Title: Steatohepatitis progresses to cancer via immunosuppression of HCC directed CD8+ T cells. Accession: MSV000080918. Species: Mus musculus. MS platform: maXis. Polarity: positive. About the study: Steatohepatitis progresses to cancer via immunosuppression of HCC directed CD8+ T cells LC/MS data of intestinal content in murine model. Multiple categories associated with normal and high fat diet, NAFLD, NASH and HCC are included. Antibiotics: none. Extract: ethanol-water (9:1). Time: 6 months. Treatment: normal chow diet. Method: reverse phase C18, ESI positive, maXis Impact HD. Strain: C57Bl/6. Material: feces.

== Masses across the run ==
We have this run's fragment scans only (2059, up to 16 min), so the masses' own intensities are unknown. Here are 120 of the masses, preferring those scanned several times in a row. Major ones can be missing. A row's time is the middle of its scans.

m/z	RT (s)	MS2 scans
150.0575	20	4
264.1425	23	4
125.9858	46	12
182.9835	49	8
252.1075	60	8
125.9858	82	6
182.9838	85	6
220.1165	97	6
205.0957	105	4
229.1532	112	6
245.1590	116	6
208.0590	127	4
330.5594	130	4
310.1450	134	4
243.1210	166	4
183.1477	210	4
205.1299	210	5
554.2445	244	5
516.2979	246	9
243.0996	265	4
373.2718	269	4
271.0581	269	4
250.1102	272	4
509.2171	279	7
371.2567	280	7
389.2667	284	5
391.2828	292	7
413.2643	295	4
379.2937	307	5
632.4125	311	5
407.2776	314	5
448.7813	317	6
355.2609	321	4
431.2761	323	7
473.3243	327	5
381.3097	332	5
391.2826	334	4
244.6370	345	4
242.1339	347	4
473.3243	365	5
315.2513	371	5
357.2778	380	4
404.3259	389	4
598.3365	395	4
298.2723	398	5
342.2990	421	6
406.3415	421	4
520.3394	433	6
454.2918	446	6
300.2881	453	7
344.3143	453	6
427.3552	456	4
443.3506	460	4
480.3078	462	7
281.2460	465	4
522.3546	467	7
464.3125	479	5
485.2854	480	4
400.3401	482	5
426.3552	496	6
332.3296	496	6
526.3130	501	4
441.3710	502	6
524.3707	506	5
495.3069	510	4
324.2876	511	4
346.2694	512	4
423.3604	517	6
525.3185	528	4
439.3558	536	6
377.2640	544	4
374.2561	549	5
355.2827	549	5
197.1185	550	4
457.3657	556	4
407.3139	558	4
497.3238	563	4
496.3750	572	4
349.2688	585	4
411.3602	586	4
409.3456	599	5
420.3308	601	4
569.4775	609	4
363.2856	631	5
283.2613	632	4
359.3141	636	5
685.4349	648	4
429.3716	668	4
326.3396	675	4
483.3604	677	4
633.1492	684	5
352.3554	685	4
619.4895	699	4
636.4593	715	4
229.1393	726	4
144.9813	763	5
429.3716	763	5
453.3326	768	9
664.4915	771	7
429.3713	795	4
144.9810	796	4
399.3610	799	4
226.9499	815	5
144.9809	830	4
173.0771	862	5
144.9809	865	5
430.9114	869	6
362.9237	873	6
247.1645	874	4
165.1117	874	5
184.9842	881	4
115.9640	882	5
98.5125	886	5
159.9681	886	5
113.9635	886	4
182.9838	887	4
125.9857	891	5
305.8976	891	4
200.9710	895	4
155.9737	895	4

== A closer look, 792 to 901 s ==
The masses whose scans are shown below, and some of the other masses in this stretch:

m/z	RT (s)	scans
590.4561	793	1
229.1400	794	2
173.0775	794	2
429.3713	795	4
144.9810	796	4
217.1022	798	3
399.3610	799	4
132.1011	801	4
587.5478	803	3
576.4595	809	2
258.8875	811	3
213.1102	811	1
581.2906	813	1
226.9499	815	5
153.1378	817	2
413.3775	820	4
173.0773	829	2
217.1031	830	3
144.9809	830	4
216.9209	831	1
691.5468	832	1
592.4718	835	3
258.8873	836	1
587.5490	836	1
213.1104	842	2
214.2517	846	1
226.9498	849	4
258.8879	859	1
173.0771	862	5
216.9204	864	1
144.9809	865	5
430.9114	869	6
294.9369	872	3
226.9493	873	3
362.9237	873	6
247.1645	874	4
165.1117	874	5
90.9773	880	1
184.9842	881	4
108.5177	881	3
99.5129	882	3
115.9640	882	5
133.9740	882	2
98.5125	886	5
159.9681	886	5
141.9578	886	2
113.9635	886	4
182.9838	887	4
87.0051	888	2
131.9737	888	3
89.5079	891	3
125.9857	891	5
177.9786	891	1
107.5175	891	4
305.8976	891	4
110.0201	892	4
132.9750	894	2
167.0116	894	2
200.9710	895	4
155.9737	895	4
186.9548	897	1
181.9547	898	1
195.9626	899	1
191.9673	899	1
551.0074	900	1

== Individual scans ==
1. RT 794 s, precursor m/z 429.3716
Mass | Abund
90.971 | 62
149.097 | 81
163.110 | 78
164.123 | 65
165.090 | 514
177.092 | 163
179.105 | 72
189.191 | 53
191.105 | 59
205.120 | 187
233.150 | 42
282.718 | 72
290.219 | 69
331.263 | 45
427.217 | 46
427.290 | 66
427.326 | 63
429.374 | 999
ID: Ion formula C29H49O2+; adduct and structure open.

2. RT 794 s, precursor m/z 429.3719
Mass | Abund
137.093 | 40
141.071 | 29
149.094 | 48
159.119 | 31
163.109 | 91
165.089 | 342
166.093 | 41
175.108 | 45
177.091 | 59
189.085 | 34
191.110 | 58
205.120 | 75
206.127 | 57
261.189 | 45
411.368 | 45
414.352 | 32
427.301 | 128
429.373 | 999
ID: Ion formula C29H49O2+; adduct and structure open.

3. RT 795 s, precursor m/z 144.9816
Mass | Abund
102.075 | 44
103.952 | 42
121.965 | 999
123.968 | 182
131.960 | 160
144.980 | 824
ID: Likely inorganic or metal-containing ion.

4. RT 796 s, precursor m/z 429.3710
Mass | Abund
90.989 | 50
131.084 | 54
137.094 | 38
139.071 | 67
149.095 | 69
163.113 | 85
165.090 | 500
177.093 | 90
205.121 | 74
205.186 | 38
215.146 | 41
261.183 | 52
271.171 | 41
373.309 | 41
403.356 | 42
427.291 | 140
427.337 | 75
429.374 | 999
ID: Best ion formula, uncertain: C29H49O2+. A better scan would help confirm this.

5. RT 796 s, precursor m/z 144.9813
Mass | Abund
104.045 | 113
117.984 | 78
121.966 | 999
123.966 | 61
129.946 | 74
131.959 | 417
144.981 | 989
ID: Likely inorganic or metal-containing ion.

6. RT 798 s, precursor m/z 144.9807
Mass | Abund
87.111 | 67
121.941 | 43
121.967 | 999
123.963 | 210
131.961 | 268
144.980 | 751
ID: Likely inorganic or metal-containing ion.

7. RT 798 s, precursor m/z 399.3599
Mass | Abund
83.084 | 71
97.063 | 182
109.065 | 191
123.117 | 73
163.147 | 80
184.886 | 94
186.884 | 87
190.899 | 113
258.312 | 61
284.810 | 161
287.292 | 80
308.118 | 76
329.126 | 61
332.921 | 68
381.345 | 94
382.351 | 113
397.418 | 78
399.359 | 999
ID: Best ion formula, uncertain: C28H47O+.

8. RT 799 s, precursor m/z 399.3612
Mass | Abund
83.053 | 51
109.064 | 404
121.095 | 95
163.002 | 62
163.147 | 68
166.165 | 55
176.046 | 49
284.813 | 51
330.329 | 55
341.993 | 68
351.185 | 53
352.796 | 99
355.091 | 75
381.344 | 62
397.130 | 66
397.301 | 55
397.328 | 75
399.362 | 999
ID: Best ion formula, uncertain: C28H47O+.

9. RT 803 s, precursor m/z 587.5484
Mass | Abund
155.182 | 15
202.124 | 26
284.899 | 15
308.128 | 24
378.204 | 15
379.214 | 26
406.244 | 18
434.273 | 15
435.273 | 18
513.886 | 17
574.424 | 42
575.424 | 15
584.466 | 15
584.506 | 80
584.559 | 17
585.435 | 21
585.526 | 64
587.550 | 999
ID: Best ion formula, uncertain: C36H72N2NaO2+. Another ion of the same compound would help confirm this.

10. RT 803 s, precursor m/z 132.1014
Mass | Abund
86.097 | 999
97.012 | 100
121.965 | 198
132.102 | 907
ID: Likely formula C6H13NO2 ([M+H]+, ion C6H14NO2+). Class: Carboxylic acids and derivatives.
Annotated peaks: 86.097 C5H12N+ (loss of CH2O2); 132.102 C6H14NO2+ precursor

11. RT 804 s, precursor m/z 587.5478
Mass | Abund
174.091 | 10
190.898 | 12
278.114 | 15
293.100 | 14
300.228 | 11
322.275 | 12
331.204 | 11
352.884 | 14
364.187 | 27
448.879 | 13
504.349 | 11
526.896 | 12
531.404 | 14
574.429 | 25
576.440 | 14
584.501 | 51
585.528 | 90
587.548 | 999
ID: Best ion formula, uncertain: C36H72N2NaO2+. Another ion of the same compound would help confirm this.

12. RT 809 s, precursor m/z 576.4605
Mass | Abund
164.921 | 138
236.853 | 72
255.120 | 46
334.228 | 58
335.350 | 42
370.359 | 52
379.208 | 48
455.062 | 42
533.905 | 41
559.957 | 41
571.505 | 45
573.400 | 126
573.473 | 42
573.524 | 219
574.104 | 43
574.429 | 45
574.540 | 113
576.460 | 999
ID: Best ion formula, uncertain: C33H63NNaO5+. Another ion of the same compound would help confirm this.

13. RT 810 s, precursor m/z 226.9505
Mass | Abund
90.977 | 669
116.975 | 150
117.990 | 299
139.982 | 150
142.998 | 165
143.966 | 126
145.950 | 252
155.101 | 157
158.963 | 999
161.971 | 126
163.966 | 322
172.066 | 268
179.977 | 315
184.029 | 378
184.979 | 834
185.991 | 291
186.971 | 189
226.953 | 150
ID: Likely salt cluster ion. A better scan would help confirm this.

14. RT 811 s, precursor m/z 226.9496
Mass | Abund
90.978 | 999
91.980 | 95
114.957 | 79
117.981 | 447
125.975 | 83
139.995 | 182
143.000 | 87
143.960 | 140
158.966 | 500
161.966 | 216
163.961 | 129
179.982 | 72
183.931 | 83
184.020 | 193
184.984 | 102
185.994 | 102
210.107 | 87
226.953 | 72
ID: Likely salt cluster ion.

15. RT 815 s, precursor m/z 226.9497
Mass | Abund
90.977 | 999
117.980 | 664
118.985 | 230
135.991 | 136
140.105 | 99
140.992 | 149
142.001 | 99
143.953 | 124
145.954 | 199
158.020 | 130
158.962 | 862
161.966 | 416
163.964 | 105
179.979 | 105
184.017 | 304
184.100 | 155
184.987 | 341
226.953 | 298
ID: Likely salt cluster ion.

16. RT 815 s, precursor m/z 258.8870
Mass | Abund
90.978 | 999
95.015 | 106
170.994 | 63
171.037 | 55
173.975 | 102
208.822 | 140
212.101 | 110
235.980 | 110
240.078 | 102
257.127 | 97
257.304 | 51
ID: Likely inorganic or metal-containing ion. A better scan would help confirm this.

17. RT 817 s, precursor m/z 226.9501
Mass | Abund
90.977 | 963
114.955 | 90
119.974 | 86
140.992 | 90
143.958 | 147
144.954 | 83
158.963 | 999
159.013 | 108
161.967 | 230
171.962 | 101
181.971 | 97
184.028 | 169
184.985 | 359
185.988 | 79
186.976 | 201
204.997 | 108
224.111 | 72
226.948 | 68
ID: Likely salt cluster ion. A better scan would help confirm this.

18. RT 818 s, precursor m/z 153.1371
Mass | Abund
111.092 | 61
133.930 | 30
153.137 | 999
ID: Best ion formula, uncertain: C9H17N2+. A better scan would help confirm this.
Annotated peaks: 111.092 C6H11N2+ (loss of C3H6); 153.137 C9H17N2+ precursor

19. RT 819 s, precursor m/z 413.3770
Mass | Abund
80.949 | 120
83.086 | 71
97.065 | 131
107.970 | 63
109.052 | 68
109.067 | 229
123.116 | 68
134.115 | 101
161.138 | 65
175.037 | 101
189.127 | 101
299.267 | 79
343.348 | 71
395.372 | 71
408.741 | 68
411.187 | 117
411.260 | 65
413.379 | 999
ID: Best ion formula, uncertain: C29H49O+.

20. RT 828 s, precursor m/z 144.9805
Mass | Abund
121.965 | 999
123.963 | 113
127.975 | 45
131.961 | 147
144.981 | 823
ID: Likely inorganic or metal-containing ion.

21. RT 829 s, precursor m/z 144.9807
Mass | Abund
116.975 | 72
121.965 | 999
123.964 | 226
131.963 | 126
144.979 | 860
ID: Likely inorganic or metal-containing ion.

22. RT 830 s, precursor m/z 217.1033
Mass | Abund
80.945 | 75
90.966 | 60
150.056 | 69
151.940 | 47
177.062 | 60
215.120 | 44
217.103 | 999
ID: Likely inorganic or metal-containing ion. A better scan would help confirm this.

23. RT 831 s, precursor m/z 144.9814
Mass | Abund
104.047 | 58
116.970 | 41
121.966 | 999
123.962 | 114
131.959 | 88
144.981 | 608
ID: Likely inorganic or metal-containing ion.

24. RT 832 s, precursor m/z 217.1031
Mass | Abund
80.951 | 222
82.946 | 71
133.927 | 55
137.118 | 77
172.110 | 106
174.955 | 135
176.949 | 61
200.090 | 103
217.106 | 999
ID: Likely inorganic or metal-containing ion. A better scan would help confirm this.

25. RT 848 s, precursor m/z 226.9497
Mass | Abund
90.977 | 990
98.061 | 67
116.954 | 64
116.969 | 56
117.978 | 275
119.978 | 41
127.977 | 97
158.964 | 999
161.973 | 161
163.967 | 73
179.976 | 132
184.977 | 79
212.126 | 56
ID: Likely salt cluster ion.

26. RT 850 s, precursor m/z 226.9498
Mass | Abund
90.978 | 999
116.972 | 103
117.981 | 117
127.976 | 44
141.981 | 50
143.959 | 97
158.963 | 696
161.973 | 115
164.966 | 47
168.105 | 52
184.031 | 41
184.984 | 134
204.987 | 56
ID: Likely salt cluster ion.

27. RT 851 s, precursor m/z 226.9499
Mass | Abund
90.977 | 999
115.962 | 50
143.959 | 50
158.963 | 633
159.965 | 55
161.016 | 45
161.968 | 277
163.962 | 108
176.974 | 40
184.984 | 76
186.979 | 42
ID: Likely salt cluster ion.

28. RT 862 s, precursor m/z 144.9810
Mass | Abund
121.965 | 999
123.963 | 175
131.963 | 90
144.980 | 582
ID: Likely inorganic or metal-containing ion.

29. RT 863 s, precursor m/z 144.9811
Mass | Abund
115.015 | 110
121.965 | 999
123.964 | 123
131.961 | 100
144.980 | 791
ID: Likely inorganic or metal-containing ion.

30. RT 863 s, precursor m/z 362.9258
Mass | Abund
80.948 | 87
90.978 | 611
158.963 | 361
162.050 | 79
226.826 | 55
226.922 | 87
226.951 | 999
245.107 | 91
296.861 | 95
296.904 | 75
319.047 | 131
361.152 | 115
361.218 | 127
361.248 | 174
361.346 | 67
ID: Likely salt cluster ion.

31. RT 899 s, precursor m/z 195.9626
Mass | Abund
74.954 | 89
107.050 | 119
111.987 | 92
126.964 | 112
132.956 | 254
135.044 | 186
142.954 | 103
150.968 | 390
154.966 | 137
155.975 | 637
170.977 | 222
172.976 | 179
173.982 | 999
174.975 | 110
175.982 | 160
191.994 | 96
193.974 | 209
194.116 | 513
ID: Likely inorganic or metal-containing ion. A better scan would help confirm this.

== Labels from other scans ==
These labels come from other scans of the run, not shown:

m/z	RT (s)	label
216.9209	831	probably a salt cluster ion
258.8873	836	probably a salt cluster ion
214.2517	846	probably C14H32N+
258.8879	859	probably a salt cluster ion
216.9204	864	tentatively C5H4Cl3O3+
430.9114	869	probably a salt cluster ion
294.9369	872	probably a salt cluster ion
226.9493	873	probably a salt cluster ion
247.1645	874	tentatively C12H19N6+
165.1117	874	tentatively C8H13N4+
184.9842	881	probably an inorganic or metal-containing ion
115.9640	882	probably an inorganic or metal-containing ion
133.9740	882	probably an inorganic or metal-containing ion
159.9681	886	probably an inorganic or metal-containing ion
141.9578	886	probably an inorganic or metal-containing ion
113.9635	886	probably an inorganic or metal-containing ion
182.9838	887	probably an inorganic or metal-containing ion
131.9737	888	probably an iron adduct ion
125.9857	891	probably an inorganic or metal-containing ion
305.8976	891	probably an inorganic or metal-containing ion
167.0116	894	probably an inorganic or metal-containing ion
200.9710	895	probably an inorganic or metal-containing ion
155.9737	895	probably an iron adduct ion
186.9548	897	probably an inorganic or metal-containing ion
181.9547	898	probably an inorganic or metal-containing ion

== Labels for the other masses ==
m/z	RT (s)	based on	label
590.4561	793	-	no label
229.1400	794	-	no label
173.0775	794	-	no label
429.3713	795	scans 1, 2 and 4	probably C29H49O2+
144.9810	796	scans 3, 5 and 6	probably an inorganic or metal-containing ion
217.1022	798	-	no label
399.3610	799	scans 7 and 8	tentatively C28H47O+
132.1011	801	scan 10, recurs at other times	probably C6H13NO2 [M+H]+ (perhaps background, or a peak's tail)
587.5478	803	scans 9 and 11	tentatively C36H72N2NaO2+
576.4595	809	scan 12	tentatively C33H63NNaO5+
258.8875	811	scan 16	probably an inorganic or metal-containing ion
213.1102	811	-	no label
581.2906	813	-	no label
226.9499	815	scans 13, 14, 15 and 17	probably a salt cluster ion
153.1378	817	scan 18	tentatively C9H17N2+
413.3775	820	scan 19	tentatively C29H49O+
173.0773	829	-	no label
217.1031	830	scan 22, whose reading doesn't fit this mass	no label
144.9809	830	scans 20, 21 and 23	probably an inorganic or metal-containing ion
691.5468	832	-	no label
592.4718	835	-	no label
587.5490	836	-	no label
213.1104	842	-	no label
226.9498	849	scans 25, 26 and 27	probably a salt cluster ion
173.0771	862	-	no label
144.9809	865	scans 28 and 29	probably an inorganic or metal-containing ion
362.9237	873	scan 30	probably a salt cluster ion
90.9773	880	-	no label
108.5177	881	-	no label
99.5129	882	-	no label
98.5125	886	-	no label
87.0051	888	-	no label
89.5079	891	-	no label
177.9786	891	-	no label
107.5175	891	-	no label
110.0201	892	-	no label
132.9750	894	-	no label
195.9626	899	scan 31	probably an inorganic or metal-containing ion
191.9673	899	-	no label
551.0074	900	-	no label